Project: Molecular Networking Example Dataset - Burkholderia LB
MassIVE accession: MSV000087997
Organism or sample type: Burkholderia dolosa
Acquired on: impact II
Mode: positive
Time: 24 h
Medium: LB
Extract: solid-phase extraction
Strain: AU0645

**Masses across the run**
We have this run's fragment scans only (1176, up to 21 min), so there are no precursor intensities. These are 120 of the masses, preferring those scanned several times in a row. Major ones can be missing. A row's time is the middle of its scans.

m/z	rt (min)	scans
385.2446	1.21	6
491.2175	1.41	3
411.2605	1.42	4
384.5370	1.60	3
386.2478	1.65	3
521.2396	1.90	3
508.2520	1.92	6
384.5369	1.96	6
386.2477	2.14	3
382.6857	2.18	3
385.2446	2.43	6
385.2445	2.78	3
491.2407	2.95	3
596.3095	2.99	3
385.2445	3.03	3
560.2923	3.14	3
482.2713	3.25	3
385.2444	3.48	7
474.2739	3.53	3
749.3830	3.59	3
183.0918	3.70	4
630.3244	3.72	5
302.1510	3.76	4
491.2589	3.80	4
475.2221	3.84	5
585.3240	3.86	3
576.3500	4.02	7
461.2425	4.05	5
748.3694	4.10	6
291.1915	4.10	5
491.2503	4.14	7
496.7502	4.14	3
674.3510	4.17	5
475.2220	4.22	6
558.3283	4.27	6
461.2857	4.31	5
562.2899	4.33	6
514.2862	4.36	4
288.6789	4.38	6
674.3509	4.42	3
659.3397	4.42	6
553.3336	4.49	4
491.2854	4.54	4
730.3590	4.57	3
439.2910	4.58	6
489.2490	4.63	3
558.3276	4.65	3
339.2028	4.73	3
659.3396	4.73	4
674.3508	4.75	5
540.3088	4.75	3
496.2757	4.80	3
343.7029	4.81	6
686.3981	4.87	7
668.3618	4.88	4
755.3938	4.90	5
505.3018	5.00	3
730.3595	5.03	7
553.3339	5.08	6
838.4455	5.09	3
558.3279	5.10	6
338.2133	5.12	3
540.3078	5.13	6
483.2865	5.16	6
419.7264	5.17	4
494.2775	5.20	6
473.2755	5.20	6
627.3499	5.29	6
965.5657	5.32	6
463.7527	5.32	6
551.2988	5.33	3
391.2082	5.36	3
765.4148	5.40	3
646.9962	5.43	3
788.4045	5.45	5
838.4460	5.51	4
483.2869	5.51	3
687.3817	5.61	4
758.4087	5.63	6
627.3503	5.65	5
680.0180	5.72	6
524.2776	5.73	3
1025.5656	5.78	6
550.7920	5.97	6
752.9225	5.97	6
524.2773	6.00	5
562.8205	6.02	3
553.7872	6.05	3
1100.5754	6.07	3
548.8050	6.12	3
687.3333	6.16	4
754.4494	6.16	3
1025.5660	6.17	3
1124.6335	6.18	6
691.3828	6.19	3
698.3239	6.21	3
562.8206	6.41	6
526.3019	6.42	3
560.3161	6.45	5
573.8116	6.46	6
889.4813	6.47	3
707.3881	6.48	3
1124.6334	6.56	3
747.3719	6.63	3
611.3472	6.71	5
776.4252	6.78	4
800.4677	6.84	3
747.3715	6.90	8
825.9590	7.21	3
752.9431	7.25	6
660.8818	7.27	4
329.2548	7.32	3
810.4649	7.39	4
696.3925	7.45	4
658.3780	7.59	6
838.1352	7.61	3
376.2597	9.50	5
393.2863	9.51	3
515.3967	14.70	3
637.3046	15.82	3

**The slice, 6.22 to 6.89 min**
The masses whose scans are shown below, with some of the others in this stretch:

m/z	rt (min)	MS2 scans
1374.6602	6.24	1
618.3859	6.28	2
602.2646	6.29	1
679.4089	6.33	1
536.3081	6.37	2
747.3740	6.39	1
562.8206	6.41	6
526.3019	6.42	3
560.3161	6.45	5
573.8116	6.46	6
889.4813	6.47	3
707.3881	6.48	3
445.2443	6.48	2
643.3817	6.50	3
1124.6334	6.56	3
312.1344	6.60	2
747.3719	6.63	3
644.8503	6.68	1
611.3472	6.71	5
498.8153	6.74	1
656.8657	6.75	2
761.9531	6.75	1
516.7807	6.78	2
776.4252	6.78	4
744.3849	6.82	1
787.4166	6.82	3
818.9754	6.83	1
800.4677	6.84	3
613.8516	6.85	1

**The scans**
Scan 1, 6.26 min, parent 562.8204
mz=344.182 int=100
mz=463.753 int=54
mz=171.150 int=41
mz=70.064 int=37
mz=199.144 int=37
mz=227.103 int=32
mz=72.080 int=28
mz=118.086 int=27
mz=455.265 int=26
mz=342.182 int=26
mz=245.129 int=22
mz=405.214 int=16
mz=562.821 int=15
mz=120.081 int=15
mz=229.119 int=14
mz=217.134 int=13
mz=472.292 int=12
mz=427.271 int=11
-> Low-mass fragments fit 118.086 C5H12NO2+, 72.080 C4H10N+, 70.064 C4H8N+.

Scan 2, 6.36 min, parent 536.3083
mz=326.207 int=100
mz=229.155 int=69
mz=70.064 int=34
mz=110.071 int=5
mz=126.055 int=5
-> Ion C26H42N5O7+, likely [M+H]+ of C26H41N5O7; structure open. Confidence 1.00. Likely class: Polypeptides.
Chance of each structure for C26H41N5O7 [M+H]+:
CC(C)CC(NC(=O)C1CCCN1C(=O)C1CCCN1C(=O)C(NC(=O)C1CCC(=O)N1)C(C)C)C(=O)O (in silico), p=0.08
CCC(C)C(NC(=O)C1CCCN1C(=O)C1CCCN1C(=O)C(NC(=O)C1CCC(=O)N1)C(C)C)C(=O)O (in silico), p=0.05
not listed, p=0.87
Annotated peaks:
70.064 C4H8N+
110.071 C5H8N3+
126.055 C6H8NO2+
229.155 C11H21N2O3+
326.207 C16H28N3O4+

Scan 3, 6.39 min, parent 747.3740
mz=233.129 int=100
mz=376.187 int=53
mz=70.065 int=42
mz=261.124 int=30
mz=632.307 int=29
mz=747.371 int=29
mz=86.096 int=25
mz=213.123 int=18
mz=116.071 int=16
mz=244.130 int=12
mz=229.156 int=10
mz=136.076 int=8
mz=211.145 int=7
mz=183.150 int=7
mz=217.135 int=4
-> Ion C39H51N6O9+, likely [M+H]+ of C39H50N6O9; structure open. Confidence 0.97. Likely class: Polypeptides.
Chance of each structure for C39H50N6O9 [M+H]+:
CC(C)CC(NC(=O)C(Cc1ccccc1)NC(=O)C1CCC(=O)N1)C(=O)N1CCCC1C(=O)NC(Cc1ccc(O)cc1)C(=O)N1CCCC1C(=O)O (in silico), p=0.16
not listed, p=0.84
Annotated peaks:
70.065 C4H8N+
86.096 C5H12N+
116.071 C5H10NO2+
136.076 C8H10NO+
183.150 C10H19N2O+
211.145 C11H19N2O2+
213.123 C10H17N2O3+
229.156 C11H21N2O3+
233.129 C13H17N2O2+
244.130 C10H18N3O4+
261.124 C14H17N2O3+
632.307 C34H42N5O7+
747.371 precursor

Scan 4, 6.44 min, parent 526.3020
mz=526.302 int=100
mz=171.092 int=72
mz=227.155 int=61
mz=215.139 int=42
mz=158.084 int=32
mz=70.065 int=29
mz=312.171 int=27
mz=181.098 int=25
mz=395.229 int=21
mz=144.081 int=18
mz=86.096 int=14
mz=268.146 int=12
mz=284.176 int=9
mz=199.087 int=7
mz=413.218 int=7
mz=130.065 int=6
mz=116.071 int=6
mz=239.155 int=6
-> Ion formula probably C28H40N5O5+. Confidence 0.66.
Chance of each structure for C28H39N5O5 [M+H]+:
CC(C)CC1NC(C(=O)NCC(=O)N2CCCC2C(=O)NC(C(=O)O)C(C)C)Cc2c[nH]c3cccc1c23 (in silico), p=0.11
not listed, p=0.89
Annotated peaks:
70.065 C4H8N+
86.096 C5H12N+
116.071 C5H10NO2+
130.065 C9H8N+
144.081 C10H10N+
171.092 C11H11N2+
181.098 C9H13N2O2+
199.087 C12H11N2O+
215.139 C10H19N2O3+
227.155 C15H19N2+
239.155 C16H19N2+
268.146 C16H18N3O+
284.176 C17H22N3O+
312.171 C18H22N3O2+
526.302 precursor

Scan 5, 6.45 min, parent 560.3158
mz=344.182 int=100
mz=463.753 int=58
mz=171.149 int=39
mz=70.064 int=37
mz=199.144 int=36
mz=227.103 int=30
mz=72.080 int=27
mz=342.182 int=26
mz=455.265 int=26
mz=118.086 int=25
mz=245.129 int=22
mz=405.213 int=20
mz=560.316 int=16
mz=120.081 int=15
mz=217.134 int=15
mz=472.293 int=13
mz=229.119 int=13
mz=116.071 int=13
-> Low-mass fragments fit 120.081 C8H10N+, 118.086 C5H12NO2+, 116.071 C5H10NO2+, 72.080 C4H10N+, 70.064 C4H8N+.

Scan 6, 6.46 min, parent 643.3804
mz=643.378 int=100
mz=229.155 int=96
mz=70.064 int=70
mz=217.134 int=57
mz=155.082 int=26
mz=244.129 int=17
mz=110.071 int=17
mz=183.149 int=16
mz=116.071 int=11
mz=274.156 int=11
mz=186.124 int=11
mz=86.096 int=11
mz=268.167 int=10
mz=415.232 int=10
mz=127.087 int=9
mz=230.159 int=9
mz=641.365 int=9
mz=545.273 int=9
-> Ion C33H51N6O7+, likely [M+H]+ of C33H50N6O7; structure open. Confidence 0.96. Likely class: Polypeptides.
Annotated peaks:
70.064 C4H8N+
86.096 C5H12N+
110.071 C5H8N3+
116.071 C5H10NO2+
127.087 C6H11N2O+
155.082 C7H11N2O2+
183.149 C10H19N2O+
186.124 C8H16N3O2+
217.134 C13H17N2O+
229.155 C11H21N2O3+
244.129 C10H18N3O4+
545.273 C26H37N6O7+
643.378 precursor

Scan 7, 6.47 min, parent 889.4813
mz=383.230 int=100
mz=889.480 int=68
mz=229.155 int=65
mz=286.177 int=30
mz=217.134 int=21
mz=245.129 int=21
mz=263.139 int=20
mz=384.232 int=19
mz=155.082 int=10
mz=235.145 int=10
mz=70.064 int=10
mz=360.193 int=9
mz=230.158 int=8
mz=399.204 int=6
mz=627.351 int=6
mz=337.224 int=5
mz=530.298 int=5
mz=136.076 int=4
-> [M+H]+ of C46H64N8O10; a weak lead is CCC(C)C(NC(=O)C1CCCN1C(=O)CNC(=O)C1CCCN1C(=O)C(Cc1ccccc1)NC(=O)C1CCCN1C(=O)C(Cc1ccc(O)cc1)NC(=O)C(N)C(C)C)C(=O)O or something close to it. Confidence 0.51. Likely class: Carboxylic acids and derivatives.
Chance of each structure for C46H64N8O10 [M+H]+:
CCC(C)C(NC(=O)C1CCCN1C(=O)CNC(=O)C1CCCN1C(=O)C(Cc1ccccc1)NC(=O)C1CCCN1C(=O)C(Cc1ccc(O)cc1)NC(=O)C(N)C(C)C)C(=O)O, p=0.38
not listed, p=0.62
Annotated peaks:
70.064 C4H8N+
136.076 C8H10NO+
155.082 C7H11N2O2+
217.134 C13H17N2O+
229.155 C11H21N2O3+
235.145 C13H19N2O2+
263.139 C14H19N2O3+
889.480 precursor

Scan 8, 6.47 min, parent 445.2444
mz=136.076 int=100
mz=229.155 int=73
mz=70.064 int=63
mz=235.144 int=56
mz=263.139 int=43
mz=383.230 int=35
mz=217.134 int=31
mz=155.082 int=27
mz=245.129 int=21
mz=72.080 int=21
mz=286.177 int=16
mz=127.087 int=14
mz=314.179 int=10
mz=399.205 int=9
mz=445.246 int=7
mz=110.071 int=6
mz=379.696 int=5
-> Low-mass fragments fit 72.080 C4H10N+, 70.064 C4H8N+. Formula candidates: C23H33N4O5+ 0.13.

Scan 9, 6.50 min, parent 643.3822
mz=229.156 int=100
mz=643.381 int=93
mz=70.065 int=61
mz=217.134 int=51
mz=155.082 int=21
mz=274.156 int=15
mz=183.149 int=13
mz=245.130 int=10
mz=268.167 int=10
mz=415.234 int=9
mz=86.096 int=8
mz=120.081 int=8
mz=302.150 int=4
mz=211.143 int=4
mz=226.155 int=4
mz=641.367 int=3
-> Ion C33H51N6O7+, likely [M+H]+ of C33H50N6O7; structure open. Confidence 0.96. Likely class: Polypeptides.
Annotated peaks:
70.065 C4H8N+
86.096 C5H12N+
120.081 C8H10N+
155.082 C7H11N2O2+
183.149 C10H19N2O+
211.143 C11H19N2O2+
217.134 C13H17N2O+
229.156 C11H21N2O3+
302.150 C16H20N3O3+
415.234 C22H31N4O4+
643.381 precursor

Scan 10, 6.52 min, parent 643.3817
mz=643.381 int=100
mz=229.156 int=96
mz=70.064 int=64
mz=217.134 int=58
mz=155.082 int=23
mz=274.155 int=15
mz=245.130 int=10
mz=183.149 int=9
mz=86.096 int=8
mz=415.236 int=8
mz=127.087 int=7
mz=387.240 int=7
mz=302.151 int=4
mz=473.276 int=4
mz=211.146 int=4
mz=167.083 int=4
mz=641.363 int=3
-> Ion C33H51N6O7+, likely [M+H]+ of C33H50N6O7; structure open. Confidence 0.96. Likely class: Polypeptides.
Annotated peaks:
70.064 C4H8N+
86.096 C5H12N+
127.087 C6H11N2O+
155.082 C7H11N2O2+
183.149 C10H19N2O+
217.134 C13H17N2O+
229.156 C11H21N2O3+
245.130 C14H17N2O2+
274.155 C15H20N3O2+
415.236 C22H31N4O4+
643.381 precursor

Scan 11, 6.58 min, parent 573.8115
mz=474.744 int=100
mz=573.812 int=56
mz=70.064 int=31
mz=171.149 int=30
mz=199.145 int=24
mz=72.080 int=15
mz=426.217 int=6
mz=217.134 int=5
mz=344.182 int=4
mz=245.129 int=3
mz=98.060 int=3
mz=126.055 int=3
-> Low-mass fragments fit 72.080 C4H10N+, 70.064 C4H8N+.

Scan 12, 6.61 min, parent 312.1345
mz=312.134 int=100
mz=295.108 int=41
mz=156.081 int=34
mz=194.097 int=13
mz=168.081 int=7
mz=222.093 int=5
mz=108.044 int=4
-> Composition C17H18N3O3+; not identified further. Confidence 0.99.
Annotated peaks:
108.044 C6H6NO+
156.081 C11H10N+
168.081 C12H10N+
194.097 C14H12N+
222.093 C15H12NO+
295.108 C17H15N2O3+
312.134 precursor

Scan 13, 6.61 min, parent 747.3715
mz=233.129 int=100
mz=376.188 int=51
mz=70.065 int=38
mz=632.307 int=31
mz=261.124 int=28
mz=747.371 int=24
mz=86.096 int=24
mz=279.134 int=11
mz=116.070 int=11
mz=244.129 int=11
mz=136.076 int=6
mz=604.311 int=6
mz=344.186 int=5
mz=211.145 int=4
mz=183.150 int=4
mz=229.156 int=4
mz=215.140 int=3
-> Ion C39H51N6O9+, likely [M+H]+ of C39H50N6O9; structure open. Confidence 0.98. Likely class: Polypeptides.
Chance of each structure for C39H50N6O9 [M+H]+:
CC(C)CC(NC(=O)C(Cc1ccccc1)NC(=O)C1CCC(=O)N1)C(=O)N1CCCC1C(=O)NC(Cc1ccc(O)cc1)C(=O)N1CCCC1C(=O)O (in silico), p=0.16
not listed, p=0.84
Annotated peaks:
70.065 C4H8N+
86.096 C5H12N+
116.070 C5H10NO2+
136.076 C8H10NO+
233.129 C13H17N2O2+
244.129 C10H18N3O4+
261.124 C14H17N2O3+
632.307 C34H42N5O7+
747.371 precursor

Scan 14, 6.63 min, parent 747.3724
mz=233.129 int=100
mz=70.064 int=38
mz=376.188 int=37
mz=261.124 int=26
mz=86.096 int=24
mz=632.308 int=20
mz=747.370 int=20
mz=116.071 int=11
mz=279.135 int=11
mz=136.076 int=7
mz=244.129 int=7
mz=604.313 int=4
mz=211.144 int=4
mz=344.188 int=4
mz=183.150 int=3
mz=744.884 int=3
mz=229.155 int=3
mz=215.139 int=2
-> Ion C39H51N6O9+, likely [M+H]+ of C39H50N6O9; structure open. Confidence 0.98. Likely class: Polypeptides.
Chance of each structure for C39H50N6O9 [M+H]+:
CC(C)CC(NC(=O)C(Cc1ccccc1)NC(=O)C1CCC(=O)N1)C(=O)N1CCCC1C(=O)NC(Cc1ccc(O)cc1)C(=O)N1CCCC1C(=O)O (in silico), p=0.16
not listed, p=0.84
Annotated peaks:
70.064 C4H8N+
86.096 C5H12N+
116.071 C5H10NO2+
136.076 C8H10NO+
211.144 C11H19N2O2+
233.129 C13H17N2O2+
244.129 C10H18N3O4+
261.124 C14H17N2O3+
632.308 C34H42N5O7+
747.370 precursor

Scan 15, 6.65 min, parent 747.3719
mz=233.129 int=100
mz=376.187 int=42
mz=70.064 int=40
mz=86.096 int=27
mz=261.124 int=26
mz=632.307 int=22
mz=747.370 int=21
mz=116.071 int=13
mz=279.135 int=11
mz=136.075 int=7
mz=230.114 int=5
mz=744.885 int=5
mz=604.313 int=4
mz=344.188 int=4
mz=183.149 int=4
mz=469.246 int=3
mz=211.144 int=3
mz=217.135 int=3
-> Ion C39H51N6O9+, likely [M+H]+ of C39H50N6O9; structure open. Confidence 0.97. Likely class: Polypeptides.
Chance of each structure for C39H50N6O9 [M+H]+:
CC(C)CC(NC(=O)C(Cc1ccccc1)NC(=O)C1CCC(=O)N1)C(=O)N1CCCC1C(=O)NC(Cc1ccc(O)cc1)C(=O)N1CCCC1C(=O)O (in silico), p=0.16
not listed, p=0.84
Annotated peaks:
70.064 C4H8N+
86.096 C5H12N+
116.071 C5H10NO2+
136.075 C8H10NO+
230.114 C9H16N3O4+
233.129 C13H17N2O2+
261.124 C14H17N2O3+
632.307 C34H42N5O7+
747.370 precursor

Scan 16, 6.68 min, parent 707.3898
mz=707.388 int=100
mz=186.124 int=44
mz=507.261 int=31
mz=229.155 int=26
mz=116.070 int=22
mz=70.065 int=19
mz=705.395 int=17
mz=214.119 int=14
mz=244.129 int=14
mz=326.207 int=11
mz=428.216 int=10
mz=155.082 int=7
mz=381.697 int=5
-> Low-mass fragments fit 116.070 C5H10NO2+, 70.065 C4H8N+.

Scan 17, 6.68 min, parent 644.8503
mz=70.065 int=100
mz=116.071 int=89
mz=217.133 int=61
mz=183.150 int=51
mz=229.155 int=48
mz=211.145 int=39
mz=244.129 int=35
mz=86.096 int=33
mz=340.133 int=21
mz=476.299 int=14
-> Low-mass fragments fit 116.071 C5H10NO2+, 86.096 C5H12N+, 70.065 C4H8N+.

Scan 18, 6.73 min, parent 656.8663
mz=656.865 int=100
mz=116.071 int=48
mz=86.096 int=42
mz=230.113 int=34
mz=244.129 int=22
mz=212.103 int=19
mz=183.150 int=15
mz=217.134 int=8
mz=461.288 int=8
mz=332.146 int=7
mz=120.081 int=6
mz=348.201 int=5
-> Low-mass fragments fit 116.071 C5H10NO2+, 86.096 C5H12N+.

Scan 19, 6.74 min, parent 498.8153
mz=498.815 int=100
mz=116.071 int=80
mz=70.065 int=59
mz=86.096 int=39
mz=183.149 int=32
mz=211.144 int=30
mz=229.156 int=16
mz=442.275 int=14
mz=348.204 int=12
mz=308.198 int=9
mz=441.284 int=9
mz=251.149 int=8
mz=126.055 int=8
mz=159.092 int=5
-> Low-mass fragments fit 116.071 C5H10NO2+, 86.096 C5H12N+, 70.065 C4H8N+.

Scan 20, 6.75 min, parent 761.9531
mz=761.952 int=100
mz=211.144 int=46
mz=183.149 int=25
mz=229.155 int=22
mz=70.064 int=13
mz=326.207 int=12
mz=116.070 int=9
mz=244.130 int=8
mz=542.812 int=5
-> Low-mass fragments fit 116.070 C5H10NO2+, 70.064 C4H8N+.

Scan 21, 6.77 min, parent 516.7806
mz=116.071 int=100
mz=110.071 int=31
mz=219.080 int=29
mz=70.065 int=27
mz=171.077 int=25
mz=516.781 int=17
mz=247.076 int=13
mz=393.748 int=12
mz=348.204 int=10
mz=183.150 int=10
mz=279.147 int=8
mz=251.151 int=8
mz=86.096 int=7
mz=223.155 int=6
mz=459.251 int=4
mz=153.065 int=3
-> Low-mass fragments fit 116.071 C5H10NO2+, 86.096 C5H12N+, 70.065 C4H8N+.

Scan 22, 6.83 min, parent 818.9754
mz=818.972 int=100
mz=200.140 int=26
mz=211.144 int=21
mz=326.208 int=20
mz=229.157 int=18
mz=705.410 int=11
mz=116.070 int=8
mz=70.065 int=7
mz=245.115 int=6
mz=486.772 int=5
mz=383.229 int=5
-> Low-mass fragments fit 116.070 C5H10NO2+, 70.065 C4H8N+.

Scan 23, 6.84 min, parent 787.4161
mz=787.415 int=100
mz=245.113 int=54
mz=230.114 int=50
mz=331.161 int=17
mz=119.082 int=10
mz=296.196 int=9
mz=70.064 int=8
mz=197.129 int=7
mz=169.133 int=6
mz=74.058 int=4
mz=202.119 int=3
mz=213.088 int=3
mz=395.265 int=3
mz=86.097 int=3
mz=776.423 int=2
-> Low-mass fragments fit 74.058 C3H8NO+, 70.064 C4H8N+.

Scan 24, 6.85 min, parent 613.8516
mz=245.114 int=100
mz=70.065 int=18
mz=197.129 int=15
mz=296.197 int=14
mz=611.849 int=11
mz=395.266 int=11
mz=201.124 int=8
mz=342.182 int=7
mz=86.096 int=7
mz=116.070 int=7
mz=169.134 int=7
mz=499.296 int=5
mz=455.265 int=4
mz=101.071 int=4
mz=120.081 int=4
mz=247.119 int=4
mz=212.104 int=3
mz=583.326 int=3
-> Low-mass fragments fit 116.070 C5H10NO2+, 86.096 C5H12N+, 70.065 C4H8N+.

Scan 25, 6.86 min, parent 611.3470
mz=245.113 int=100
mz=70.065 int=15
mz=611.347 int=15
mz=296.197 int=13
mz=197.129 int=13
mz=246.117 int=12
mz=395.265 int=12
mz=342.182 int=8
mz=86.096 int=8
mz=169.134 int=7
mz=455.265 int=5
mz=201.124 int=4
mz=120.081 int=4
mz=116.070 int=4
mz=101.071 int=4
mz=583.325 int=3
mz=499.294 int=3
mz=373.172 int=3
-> Low-mass fragments fit 86.096 C5H12N+, 70.065 C4H8N+.

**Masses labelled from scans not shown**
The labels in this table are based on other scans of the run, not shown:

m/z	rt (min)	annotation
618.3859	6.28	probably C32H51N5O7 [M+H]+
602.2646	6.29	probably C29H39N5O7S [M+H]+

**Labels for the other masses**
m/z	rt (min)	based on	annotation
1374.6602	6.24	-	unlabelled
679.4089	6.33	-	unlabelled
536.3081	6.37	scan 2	probably C26H41N5O7 [M+H]+
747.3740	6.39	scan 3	probably C39H50N6O9 [M+H]+
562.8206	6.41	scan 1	unlabelled
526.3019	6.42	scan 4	tentatively C28H40N5O5+
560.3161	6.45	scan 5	unlabelled
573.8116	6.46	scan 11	unlabelled
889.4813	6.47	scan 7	tentatively CCC(C)C(NC(=O)C1CCCN1C(=O)CNC(=O)C1CCCN1C(=O)C(Cc1ccccc1)NC(=O)C1CCCN1C(=O)C(Cc1ccc(O)cc1)NC(=O)C(N)C(C)C)C(=O)O or an isomer, C46H64N8O10 [M+H]+
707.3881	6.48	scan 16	unlabelled
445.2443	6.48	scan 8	unlabelled
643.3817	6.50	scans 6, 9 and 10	probably C33H50N6O7 [M+H]+
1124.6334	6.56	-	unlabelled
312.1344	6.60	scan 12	C17H18N3O3+
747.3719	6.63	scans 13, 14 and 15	probably C39H50N6O9 [M+H]+
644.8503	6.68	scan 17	unlabelled
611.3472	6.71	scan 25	unlabelled
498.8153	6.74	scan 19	unlabelled
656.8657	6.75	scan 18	unlabelled
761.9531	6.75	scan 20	unlabelled
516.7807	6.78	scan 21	unlabelled
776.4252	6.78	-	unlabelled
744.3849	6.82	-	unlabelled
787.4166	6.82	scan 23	unlabelled
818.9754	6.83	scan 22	unlabelled
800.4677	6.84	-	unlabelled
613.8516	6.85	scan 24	unlabelled